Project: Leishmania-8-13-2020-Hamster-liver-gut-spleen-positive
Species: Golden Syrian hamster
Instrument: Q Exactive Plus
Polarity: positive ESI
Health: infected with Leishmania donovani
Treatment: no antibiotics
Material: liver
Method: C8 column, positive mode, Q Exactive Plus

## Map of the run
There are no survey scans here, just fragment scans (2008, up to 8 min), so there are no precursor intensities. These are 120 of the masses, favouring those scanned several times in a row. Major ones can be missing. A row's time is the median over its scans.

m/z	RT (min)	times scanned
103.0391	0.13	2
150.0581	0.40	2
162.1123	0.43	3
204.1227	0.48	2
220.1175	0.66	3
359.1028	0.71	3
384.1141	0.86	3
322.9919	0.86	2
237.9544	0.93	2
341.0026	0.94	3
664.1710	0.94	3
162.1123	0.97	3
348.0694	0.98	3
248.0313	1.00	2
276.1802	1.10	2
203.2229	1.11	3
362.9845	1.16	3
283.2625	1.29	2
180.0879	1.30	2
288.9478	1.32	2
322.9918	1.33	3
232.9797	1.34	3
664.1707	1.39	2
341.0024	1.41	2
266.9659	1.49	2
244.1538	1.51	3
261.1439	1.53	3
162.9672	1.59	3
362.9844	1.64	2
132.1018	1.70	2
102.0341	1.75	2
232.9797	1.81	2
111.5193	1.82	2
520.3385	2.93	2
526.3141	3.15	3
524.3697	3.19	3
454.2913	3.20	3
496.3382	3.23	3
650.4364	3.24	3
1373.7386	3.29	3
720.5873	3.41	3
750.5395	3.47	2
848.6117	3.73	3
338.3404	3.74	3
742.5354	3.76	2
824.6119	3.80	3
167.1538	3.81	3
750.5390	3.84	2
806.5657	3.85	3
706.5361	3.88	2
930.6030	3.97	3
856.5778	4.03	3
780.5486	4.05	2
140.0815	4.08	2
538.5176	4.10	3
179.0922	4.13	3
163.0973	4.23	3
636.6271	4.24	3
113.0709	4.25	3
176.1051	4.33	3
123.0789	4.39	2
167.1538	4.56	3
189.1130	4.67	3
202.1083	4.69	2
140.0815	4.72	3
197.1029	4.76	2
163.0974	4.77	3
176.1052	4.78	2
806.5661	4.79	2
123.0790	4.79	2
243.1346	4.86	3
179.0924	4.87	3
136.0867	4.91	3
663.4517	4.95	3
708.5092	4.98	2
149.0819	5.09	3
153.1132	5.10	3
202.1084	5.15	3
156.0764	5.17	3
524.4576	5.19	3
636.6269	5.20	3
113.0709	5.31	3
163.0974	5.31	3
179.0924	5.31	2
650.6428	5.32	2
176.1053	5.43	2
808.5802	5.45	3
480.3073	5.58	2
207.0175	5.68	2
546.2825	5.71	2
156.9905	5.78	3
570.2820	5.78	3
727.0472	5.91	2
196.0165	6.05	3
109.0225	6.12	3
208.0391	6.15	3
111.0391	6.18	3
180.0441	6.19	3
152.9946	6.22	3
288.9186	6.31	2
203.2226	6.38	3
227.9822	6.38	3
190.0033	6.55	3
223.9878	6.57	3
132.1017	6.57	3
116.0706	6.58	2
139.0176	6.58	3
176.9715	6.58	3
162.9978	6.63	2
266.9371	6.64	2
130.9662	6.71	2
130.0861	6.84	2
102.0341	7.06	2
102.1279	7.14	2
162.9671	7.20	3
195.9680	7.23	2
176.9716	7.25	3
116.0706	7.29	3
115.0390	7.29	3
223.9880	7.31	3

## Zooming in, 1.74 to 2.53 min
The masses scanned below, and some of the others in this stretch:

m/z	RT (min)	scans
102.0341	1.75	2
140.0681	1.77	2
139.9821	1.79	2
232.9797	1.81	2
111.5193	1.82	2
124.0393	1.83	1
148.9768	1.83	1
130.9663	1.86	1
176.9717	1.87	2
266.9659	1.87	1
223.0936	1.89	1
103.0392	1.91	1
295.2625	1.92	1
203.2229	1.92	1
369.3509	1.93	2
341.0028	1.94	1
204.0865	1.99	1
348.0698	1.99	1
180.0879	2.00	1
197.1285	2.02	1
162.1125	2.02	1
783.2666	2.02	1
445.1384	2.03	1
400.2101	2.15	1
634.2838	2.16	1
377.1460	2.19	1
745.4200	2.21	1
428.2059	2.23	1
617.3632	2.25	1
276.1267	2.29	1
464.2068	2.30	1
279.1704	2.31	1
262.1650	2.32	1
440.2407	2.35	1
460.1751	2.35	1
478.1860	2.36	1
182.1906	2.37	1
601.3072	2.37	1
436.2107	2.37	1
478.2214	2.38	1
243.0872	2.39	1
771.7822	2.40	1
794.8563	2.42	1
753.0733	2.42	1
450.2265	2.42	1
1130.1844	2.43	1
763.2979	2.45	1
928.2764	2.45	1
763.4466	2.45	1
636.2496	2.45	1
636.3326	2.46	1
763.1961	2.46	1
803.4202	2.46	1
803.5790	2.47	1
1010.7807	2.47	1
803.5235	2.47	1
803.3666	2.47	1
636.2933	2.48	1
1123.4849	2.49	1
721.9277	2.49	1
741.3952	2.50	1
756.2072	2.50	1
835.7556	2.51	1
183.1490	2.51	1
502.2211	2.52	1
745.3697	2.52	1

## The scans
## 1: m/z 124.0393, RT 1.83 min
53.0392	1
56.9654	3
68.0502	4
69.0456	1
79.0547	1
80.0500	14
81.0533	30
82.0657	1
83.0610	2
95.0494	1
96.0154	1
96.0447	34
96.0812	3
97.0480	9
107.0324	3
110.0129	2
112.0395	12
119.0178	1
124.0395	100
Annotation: Likely formula C6H5NO2 ([M+H]+, ion C6H6NO2+). (p = 0.83).
Peak assignments: 68.0502 C4H6N+ loss of C2O2 | 80.0500 C5H6N+ loss of CO2 | 96.0447 C5H6NO+ loss of CO | 124.0395 precursor
Ranked candidates for C6H5NO2 [M+H]+: nicotinic acid, O=C(O)c1cccnc1 (0.07) | 1H-azepine-2,3-dione, O=c1cccc[nH]c1=O (0.03) | something else (0.90)

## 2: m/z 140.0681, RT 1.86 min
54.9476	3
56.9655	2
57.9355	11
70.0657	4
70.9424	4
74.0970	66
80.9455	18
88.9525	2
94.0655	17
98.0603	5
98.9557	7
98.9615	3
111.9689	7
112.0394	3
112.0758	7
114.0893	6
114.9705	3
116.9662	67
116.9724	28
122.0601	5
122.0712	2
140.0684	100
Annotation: Reads as inorganic or metal-containing ion. A better scan would help confirm this. (p = 0.78)

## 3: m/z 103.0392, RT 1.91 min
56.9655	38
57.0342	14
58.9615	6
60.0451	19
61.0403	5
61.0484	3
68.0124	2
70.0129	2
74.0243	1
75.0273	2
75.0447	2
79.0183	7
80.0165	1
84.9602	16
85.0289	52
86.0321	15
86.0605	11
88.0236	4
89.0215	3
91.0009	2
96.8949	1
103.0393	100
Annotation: Composition C4H7O3+; not identified further. May be an in-source fragment.

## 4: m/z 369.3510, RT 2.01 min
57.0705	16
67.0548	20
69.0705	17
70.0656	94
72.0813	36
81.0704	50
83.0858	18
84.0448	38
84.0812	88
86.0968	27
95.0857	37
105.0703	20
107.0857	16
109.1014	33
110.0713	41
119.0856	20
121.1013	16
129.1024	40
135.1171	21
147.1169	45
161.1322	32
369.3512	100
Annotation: By mass alone: 161.1322 C12H17+, 147.1169 C11H15+, 135.1171 C10H15+, 121.1013 C9H13+, 119.0856 C9H11+, 110.0713 C5H8N3+, 109.1014 C8H13+, 107.0857 C8H11+, 105.0703 C8H9+, 95.0857 C7H11+, 86.0968 C5H12N+, 84.0812 C5H10N+, 84.0448 C4H6NO+, 83.0858 C6H11+, 81.0704 C6H9+, 72.0813 C4H10N+, 70.0656 C4H8N+, 69.0705 C5H9+, 67.0548 C5H7+, 57.0705 C4H9+. No formula scored well. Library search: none.

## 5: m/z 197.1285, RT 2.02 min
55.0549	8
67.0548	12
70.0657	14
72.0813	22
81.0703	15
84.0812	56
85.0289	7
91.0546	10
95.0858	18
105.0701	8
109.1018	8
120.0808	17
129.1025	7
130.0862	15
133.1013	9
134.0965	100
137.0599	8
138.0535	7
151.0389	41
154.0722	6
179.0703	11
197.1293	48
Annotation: Ion formula probably C10H17N2O2+. (p = 0.52).
Peak assignments: 55.0549 C4H7+ | 67.0548 C5H7+ | 70.0657 C4H8N+ | 72.0813 C4H10N+ | 81.0703 C6H9+ | 84.0812 C5H10N+ | 85.0289 C4H5O2+ | 91.0546 C7H7+ | 95.0858 C7H11+ | 105.0701 C8H9+ loss of C2H8N2O2 | 109.1018 C8H13+ loss of C2H4N2O2 | 120.0808 C8H10N+ loss of C2H7NO2 | 129.1025 C6H13N2O+ loss of C4H4O | 130.0862 C6H12NO2+ loss of C4H5N | 134.0965 C9H12N+ loss of CH5NO2 | 137.0599 C8H9O2+ loss of C2H8N2 | 197.1293 precursor
Ranked candidates for C10H16N2O2 [M+H]+: alpha-Amino-1H-pyrrole-1-hexanoic acid, NC(CCCCn1cccc1)C(=O)O (0.08) | Amyclenomycin, NC1C=CC(CCC(N)C(=O)O)C=C1 (0.03) | something else (0.89)

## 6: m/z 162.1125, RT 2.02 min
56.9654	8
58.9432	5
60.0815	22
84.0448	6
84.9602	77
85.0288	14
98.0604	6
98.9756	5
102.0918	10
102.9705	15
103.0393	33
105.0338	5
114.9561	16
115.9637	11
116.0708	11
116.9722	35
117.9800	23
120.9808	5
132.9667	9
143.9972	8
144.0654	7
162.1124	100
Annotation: Composition C7H16NO3+; not identified further.

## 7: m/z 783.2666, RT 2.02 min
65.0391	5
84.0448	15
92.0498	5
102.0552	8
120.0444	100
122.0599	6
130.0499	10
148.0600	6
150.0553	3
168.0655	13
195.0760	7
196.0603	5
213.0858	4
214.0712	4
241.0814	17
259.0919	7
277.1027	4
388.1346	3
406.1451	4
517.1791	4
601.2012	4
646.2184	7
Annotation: Likely formula C32H42N6O17 ([M+H]+, ion C32H43N6O17+). (p = 0.81).
Peak assignments: 65.0391 C5H5+ | 84.0448 C4H6NO+ | 92.0498 C6H6N+ | 102.0552 C4H8NO2+ | 120.0444 C7H6NO+ | 122.0599 C7H8NO+ | 130.0499 C5H8NO3+ | 148.0600 C5H10NO4+ | 168.0655 C8H10NO3+ | 195.0760 C9H11N2O3+ | 196.0603 C9H10NO4+ | 646.2184 C25H36N5O15+
Ranked candidates for C32H42N6O17 [M+H]+: Nc1ccc(C(=O)NC(CCC(=O)NC(CCC(=O)NC(CCC(=O)NC(CCC(=O)NC(CCC(=O)O)C(=O)O)C(=O)O)C(=O)O)C(=O)O)C(=O)O)cc1 (in silico) (0.21) | something else (0.79)

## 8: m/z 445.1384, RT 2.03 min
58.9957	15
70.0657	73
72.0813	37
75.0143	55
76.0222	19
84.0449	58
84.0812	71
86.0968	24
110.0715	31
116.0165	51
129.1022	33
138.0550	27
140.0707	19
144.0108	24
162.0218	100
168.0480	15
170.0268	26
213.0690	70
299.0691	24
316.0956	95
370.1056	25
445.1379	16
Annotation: Ion formula probably C17H25N4O8S+. (p = 0.55).
Peak assignments: 58.9957 C2H3S+ | 70.0657 C4H8N+ | 72.0813 C4H10N+ | 76.0222 C2H6NS+ | 84.0449 C4H6NO+ | 84.0812 C5H10N+ | 86.0968 C5H12N+ | 110.0715 C5H8N3+ | 116.0165 C4H6NOS+ | 129.1022 C6H13N2O+ | 138.0550 C7H8NO2+ | 140.0707 C7H10NO2+ | 144.0108 C5H6NO2S+ | 162.0218 C5H8NO3S+ | 168.0480 C8H10NOS+ | 170.0268 C7H8NO2S+ | 213.0690 C9H13N2O2S+ | 299.0691 C12H15N2O5S+ | 316.0956 C12H18N3O5S+ | 370.1056 C15H20N3O6S+ loss of C2H5NO2 | 445.1379 precursor

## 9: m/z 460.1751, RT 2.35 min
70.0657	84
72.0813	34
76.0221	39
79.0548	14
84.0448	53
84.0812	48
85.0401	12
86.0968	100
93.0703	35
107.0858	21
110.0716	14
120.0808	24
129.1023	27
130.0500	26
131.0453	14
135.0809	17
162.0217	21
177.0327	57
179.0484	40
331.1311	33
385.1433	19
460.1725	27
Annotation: Ion formula probably C19H30N3O8S+. (p = 0.59).
Peak assignments: 70.0657 C4H8N+ | 72.0813 C4H10N+ | 76.0221 C2H6NS+ | 79.0548 C6H7+ | 84.0448 C4H6NO+ | 84.0812 C5H10N+ | 85.0401 C3H5N2O+ | 86.0968 C5H12N+ | 93.0703 C7H9+ | 107.0858 C8H11+ | 110.0716 C5H8N3+ | 120.0808 C8H10N+ | 129.1023 C6H13N2O+ | 130.0500 C5H8NO3+ | 131.0453 C4H7N2O3+ | 135.0809 C9H11O+ | 162.0217 C5H8NO3S+ | 177.0327 C5H9N2O3S+ | 179.0484 C5H11N2O3S+ | 331.1311 C17H19N2O5+ | 385.1433 C17H25N2O6S+ loss of C2H5NO2 | 460.1725 precursor
Ranked candidates for C19H29N3O8S [M+H]+: CCC=CC=CC(CC(=O)O)SCC(NC(=O)CCC(N)C(=O)O)C(=O)NCC(=O)O (in silico) (0.18) | something else (0.82)

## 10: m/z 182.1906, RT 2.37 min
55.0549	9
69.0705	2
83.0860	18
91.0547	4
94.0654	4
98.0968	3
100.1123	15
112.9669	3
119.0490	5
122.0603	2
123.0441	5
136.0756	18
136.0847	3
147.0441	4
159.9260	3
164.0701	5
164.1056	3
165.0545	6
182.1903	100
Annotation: Composition C12H24N+; not identified further.

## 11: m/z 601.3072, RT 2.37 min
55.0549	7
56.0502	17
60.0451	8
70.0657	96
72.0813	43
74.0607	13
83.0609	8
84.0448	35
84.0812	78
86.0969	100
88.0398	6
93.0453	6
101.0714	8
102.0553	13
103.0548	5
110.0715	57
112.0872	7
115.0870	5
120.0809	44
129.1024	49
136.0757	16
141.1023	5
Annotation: By mass alone: 120.0809 C8H10N+, 115.0870 C5H11N2O+, 112.0872 C5H10N3+, 110.0715 C5H8N3+, 103.0548 C8H7+, 102.0553 C4H8NO2+, 101.0714 C4H9N2O+, 93.0453 C5H5N2+, 88.0398 C3H6NO2+, 86.0969 C5H12N+, 84.0812 C5H10N+, 84.0448 C4H6NO+, 83.0609 C4H7N2+, 74.0607 C3H8NO+, 72.0813 C4H10N+, 70.0657 C4H8N+, 60.0451 C2H6NO+, 56.0502 C3H6N+, 55.0549 C4H7+. No formula scored well. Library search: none.

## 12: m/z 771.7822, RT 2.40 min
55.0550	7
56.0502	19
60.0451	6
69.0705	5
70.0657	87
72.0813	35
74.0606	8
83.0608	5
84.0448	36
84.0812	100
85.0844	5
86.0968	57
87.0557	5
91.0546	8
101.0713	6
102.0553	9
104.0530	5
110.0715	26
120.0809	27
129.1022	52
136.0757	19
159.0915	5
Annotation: By mass alone: 120.0809 C8H10N+, 110.0715 C5H8N3+, 102.0553 C4H8NO2+, 101.0713 C4H9N2O+, 91.0546 C7H7+, 86.0968 C5H12N+, 84.0812 C5H10N+, 84.0448 C4H6NO+, 74.0606 C3H8NO+, 72.0813 C4H10N+, 70.0657 C4H8N+, 60.0451 C2H6NO+, 56.0502 C3H6N+, 55.0550 C4H7+. No formula scored well. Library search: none.

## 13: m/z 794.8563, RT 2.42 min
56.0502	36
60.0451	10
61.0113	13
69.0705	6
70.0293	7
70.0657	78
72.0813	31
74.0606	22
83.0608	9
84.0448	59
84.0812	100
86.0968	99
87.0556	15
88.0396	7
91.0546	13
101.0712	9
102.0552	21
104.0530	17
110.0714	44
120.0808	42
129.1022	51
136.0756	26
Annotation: By mass alone: 120.0808 C8H10N+, 110.0714 C5H8N3+, 102.0552 C4H8NO2+, 101.0712 C4H9N2O+, 91.0546 C7H7+, 88.0396 C3H6NO2+, 87.0556 C3H7N2O+, 86.0968 C5H12N+, 84.0812 C5H10N+, 84.0448 C4H6NO+, 83.0608 C4H7N2+, 74.0606 C3H8NO+, 72.0813 C4H10N+, 70.0657 C4H8N+, 70.0293 C3H4NO+, 69.0705 C5H9+, 60.0451 C2H6NO+, 56.0502 C3H6N+. No formula scored well. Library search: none.

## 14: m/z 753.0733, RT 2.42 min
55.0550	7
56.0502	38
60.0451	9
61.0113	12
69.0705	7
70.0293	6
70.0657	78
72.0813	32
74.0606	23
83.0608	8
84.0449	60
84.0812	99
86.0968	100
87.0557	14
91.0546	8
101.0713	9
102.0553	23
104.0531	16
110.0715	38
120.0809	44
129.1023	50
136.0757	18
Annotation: By mass alone: 120.0809 C8H10N+, 110.0715 C5H8N3+, 102.0553 C4H8NO2+, 101.0713 C4H9N2O+, 91.0546 C7H7+, 87.0557 C3H7N2O+, 86.0968 C5H12N+, 84.0812 C5H10N+, 84.0449 C4H6NO+, 83.0608 C4H7N2+, 74.0606 C3H8NO+, 72.0813 C4H10N+, 70.0657 C4H8N+, 70.0293 C3H4NO+, 69.0705 C5H9+, 60.0451 C2H6NO+, 56.0502 C3H6N+, 55.0550 C4H7+. No formula scored well. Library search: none.

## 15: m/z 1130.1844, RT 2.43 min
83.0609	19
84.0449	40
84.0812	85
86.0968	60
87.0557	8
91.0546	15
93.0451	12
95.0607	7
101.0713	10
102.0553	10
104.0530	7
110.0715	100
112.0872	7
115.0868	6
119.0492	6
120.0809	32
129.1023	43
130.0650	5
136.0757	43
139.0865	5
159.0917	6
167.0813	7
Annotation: By mass alone: 159.0917 C10H11N2+, 130.0650 C9H8N+, 120.0809 C8H10N+, 115.0868 C5H11N2O+, 112.0872 C5H10N3+, 110.0715 C5H8N3+, 102.0553 C4H8NO2+, 101.0713 C4H9N2O+, 95.0607 C5H7N2+, 93.0451 C5H5N2+, 91.0546 C7H7+, 87.0557 C3H7N2O+, 86.0968 C5H12N+, 84.0812 C5H10N+, 84.0449 C4H6NO+, 83.0609 C4H7N2+. No formula scored well. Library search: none.

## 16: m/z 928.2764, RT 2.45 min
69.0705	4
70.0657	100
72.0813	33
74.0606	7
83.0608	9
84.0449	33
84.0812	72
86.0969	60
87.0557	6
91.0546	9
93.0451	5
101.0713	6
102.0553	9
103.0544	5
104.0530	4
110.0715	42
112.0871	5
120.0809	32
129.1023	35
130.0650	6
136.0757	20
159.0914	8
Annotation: By mass alone: 159.0914 C10H11N2+, 130.0650 C9H8N+, 120.0809 C8H10N+, 110.0715 C5H8N3+, 103.0544 C8H7+, 102.0553 C4H8NO2+, 101.0713 C4H9N2O+, 91.0546 C7H7+, 87.0557 C3H7N2O+, 86.0969 C5H12N+, 84.0812 C5H10N+, 84.0449 C4H6NO+, 83.0608 C4H7N2+, 74.0606 C3H8NO+, 72.0813 C4H10N+, 70.0657 C4H8N+. No formula scored well. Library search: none.

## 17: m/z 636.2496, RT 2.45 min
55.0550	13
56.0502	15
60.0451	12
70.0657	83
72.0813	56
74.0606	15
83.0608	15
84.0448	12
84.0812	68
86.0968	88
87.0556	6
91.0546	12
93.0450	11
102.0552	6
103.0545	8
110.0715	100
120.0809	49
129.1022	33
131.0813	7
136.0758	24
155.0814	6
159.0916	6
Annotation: By mass alone: 159.0916 C10H11N2+, 131.0813 C5H11N2O2+, 120.0809 C8H10N+, 110.0715 C5H8N3+, 103.0545 C8H7+, 102.0552 C4H8NO2+, 93.0450 C5H5N2+, 91.0546 C7H7+, 87.0556 C3H7N2O+, 86.0968 C5H12N+, 84.0812 C5H10N+, 84.0448 C4H6NO+, 83.0608 C4H7N2+, 74.0606 C3H8NO+, 72.0813 C4H10N+, 70.0657 C4H8N+, 60.0451 C2H6NO+, 56.0502 C3H6N+, 55.0550 C4H7+. No formula scored well. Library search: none.

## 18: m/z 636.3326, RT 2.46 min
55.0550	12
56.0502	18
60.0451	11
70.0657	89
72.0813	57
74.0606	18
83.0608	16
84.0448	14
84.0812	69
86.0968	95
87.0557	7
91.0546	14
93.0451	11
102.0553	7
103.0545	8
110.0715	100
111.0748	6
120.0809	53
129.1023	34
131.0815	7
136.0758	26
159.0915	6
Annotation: By mass alone: 159.0915 C10H11N2+, 131.0815 C5H11N2O2+, 120.0809 C8H10N+, 110.0715 C5H8N3+, 103.0545 C8H7+, 102.0553 C4H8NO2+, 93.0451 C5H5N2+, 91.0546 C7H7+, 87.0557 C3H7N2O+, 86.0968 C5H12N+, 84.0812 C5H10N+, 84.0448 C4H6NO+, 83.0608 C4H7N2+, 74.0606 C3H8NO+, 72.0813 C4H10N+, 70.0657 C4H8N+, 60.0451 C2H6NO+, 56.0502 C3H6N+, 55.0550 C4H7+. No formula scored well. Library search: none.

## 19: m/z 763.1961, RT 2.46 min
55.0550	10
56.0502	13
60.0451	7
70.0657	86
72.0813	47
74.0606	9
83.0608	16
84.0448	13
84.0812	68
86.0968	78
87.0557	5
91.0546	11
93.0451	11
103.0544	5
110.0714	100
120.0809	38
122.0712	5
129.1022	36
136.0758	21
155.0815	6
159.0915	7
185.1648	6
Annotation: By mass alone: 159.0915 C10H11N2+, 122.0712 C6H8N3+, 120.0809 C8H10N+, 110.0714 C5H8N3+, 103.0544 C8H7+, 93.0451 C5H5N2+, 91.0546 C7H7+, 87.0557 C3H7N2O+, 86.0968 C5H12N+, 84.0812 C5H10N+, 84.0448 C4H6NO+, 83.0608 C4H7N2+, 74.0606 C3H8NO+, 72.0813 C4H10N+, 70.0657 C4H8N+, 60.0451 C2H6NO+, 56.0502 C3H6N+, 55.0550 C4H7+. No formula scored well. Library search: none.

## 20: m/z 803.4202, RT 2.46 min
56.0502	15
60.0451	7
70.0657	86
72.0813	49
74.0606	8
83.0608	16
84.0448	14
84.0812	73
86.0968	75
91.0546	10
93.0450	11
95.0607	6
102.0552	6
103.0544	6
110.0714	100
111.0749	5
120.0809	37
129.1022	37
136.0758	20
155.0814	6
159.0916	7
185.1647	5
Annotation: By mass alone: 159.0916 C10H11N2+, 120.0809 C8H10N+, 110.0714 C5H8N3+, 103.0544 C8H7+, 102.0552 C4H8NO2+, 95.0607 C5H7N2+, 93.0450 C5H5N2+, 91.0546 C7H7+, 86.0968 C5H12N+, 84.0812 C5H10N+, 84.0448 C4H6NO+, 83.0608 C4H7N2+, 74.0606 C3H8NO+, 72.0813 C4H10N+, 70.0657 C4H8N+, 60.0451 C2H6NO+, 56.0502 C3H6N+. No formula scored well. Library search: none.

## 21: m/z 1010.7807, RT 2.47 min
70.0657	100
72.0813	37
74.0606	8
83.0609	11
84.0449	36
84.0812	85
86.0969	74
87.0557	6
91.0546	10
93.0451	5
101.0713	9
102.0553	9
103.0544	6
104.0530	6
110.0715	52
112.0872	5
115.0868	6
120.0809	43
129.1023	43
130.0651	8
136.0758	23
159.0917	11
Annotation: By mass alone: 159.0917 C10H11N2+, 130.0651 C9H8N+, 120.0809 C8H10N+, 115.0868 C5H11N2O+, 112.0872 C5H10N3+, 110.0715 C5H8N3+, 103.0544 C8H7+, 102.0553 C4H8NO2+, 101.0713 C4H9N2O+, 93.0451 C5H5N2+, 91.0546 C7H7+, 87.0557 C3H7N2O+, 86.0969 C5H12N+, 84.0812 C5H10N+, 84.0449 C4H6NO+, 83.0609 C4H7N2+, 74.0606 C3H8NO+, 72.0813 C4H10N+, 70.0657 C4H8N+. No formula scored well. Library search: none.

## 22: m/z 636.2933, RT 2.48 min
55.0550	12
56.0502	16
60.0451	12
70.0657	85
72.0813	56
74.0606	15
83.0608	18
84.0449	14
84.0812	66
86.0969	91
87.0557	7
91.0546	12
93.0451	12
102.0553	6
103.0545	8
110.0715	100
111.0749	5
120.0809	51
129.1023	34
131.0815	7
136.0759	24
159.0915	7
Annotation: By mass alone: 159.0915 C10H11N2+, 131.0815 C5H11N2O2+, 120.0809 C8H10N+, 110.0715 C5H8N3+, 103.0545 C8H7+, 102.0553 C4H8NO2+, 93.0451 C5H5N2+, 91.0546 C7H7+, 87.0557 C3H7N2O+, 86.0969 C5H12N+, 84.0812 C5H10N+, 84.0449 C4H6NO+, 83.0608 C4H7N2+, 74.0606 C3H8NO+, 72.0813 C4H10N+, 70.0657 C4H8N+, 60.0451 C2H6NO+, 56.0502 C3H6N+, 55.0550 C4H7+. No formula scored well. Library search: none.

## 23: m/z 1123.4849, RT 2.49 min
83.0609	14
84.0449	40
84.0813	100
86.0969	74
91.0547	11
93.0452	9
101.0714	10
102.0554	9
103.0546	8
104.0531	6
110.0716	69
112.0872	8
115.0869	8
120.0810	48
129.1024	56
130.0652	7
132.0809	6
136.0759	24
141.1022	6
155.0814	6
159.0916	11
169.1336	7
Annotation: By mass alone: 159.0916 C10H11N2+, 132.0809 C9H10N+, 130.0652 C9H8N+, 120.0810 C8H10N+, 115.0869 C5H11N2O+, 112.0872 C5H10N3+, 110.0716 C5H8N3+, 103.0546 C8H7+, 102.0554 C4H8NO2+, 101.0714 C4H9N2O+, 93.0452 C5H5N2+, 91.0547 C7H7+, 86.0969 C5H12N+, 84.0813 C5H10N+, 84.0449 C4H6NO+, 83.0609 C4H7N2+. No formula scored well. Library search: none.

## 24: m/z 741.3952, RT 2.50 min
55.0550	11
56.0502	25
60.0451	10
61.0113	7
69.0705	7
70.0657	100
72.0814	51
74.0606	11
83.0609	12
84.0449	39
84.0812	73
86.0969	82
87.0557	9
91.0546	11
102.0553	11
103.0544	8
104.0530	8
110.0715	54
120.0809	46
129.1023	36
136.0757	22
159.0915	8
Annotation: By mass alone: 159.0915 C10H11N2+, 120.0809 C8H10N+, 110.0715 C5H8N3+, 103.0544 C8H7+, 102.0553 C4H8NO2+, 91.0546 C7H7+, 87.0557 C3H7N2O+, 86.0969 C5H12N+, 84.0812 C5H10N+, 84.0449 C4H6NO+, 83.0609 C4H7N2+, 74.0606 C3H8NO+, 72.0814 C4H10N+, 70.0657 C4H8N+, 69.0705 C5H9+, 60.0451 C2H6NO+, 56.0502 C3H6N+, 55.0550 C4H7+. No formula scored well. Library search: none.

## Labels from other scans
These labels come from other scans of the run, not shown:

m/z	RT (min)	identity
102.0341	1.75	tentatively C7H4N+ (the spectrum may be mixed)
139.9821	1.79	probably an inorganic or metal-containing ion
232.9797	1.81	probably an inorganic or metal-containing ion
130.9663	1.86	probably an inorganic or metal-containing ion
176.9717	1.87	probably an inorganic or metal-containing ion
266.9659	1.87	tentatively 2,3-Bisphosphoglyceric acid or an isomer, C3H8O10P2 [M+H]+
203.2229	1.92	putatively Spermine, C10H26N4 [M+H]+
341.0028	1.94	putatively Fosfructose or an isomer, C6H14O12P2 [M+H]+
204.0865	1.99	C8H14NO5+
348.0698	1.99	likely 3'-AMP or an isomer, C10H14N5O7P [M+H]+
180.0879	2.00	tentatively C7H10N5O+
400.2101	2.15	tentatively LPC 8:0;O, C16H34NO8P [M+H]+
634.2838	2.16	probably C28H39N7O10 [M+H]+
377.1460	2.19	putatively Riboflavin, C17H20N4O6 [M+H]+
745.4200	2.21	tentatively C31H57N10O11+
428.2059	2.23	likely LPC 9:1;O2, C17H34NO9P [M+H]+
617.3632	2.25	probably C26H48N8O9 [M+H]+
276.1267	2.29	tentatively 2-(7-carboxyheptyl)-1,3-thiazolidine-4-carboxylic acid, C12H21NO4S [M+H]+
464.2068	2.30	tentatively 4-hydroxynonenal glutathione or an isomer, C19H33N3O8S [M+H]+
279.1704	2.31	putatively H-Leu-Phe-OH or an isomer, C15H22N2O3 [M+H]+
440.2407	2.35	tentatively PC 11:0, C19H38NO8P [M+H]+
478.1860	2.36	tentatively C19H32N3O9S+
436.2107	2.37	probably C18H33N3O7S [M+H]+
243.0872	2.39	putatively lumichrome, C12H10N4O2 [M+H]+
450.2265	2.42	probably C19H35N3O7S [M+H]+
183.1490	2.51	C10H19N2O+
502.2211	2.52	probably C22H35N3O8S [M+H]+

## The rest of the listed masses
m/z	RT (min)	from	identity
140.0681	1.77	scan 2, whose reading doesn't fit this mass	no label
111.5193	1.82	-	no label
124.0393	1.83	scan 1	probably C6H5NO2 [M+H]+
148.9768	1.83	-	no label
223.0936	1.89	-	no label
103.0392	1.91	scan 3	probably C4H7O3+
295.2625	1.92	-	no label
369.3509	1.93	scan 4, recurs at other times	no label (perhaps background, or a peak's tail)
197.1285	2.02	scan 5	tentatively C10H17N2O2+
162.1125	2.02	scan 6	probably C7H16NO3+
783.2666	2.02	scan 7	probably C32H42N6O17 [M+H]+
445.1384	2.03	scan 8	tentatively C17H25N4O8S+
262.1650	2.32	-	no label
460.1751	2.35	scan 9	tentatively C19H30N3O8S+
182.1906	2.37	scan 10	probably C12H24N+
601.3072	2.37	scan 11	no label
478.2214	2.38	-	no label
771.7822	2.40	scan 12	no label
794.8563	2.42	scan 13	no label
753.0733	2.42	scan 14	no label
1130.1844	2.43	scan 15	no label
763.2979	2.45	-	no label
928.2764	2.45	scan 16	no label
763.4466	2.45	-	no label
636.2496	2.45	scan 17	no label
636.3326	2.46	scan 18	no label
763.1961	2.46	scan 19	no label
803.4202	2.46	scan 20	no label
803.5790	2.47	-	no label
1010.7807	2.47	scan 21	no label
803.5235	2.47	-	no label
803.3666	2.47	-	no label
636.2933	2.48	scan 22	no label
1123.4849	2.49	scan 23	no label
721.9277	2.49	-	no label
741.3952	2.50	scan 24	no label
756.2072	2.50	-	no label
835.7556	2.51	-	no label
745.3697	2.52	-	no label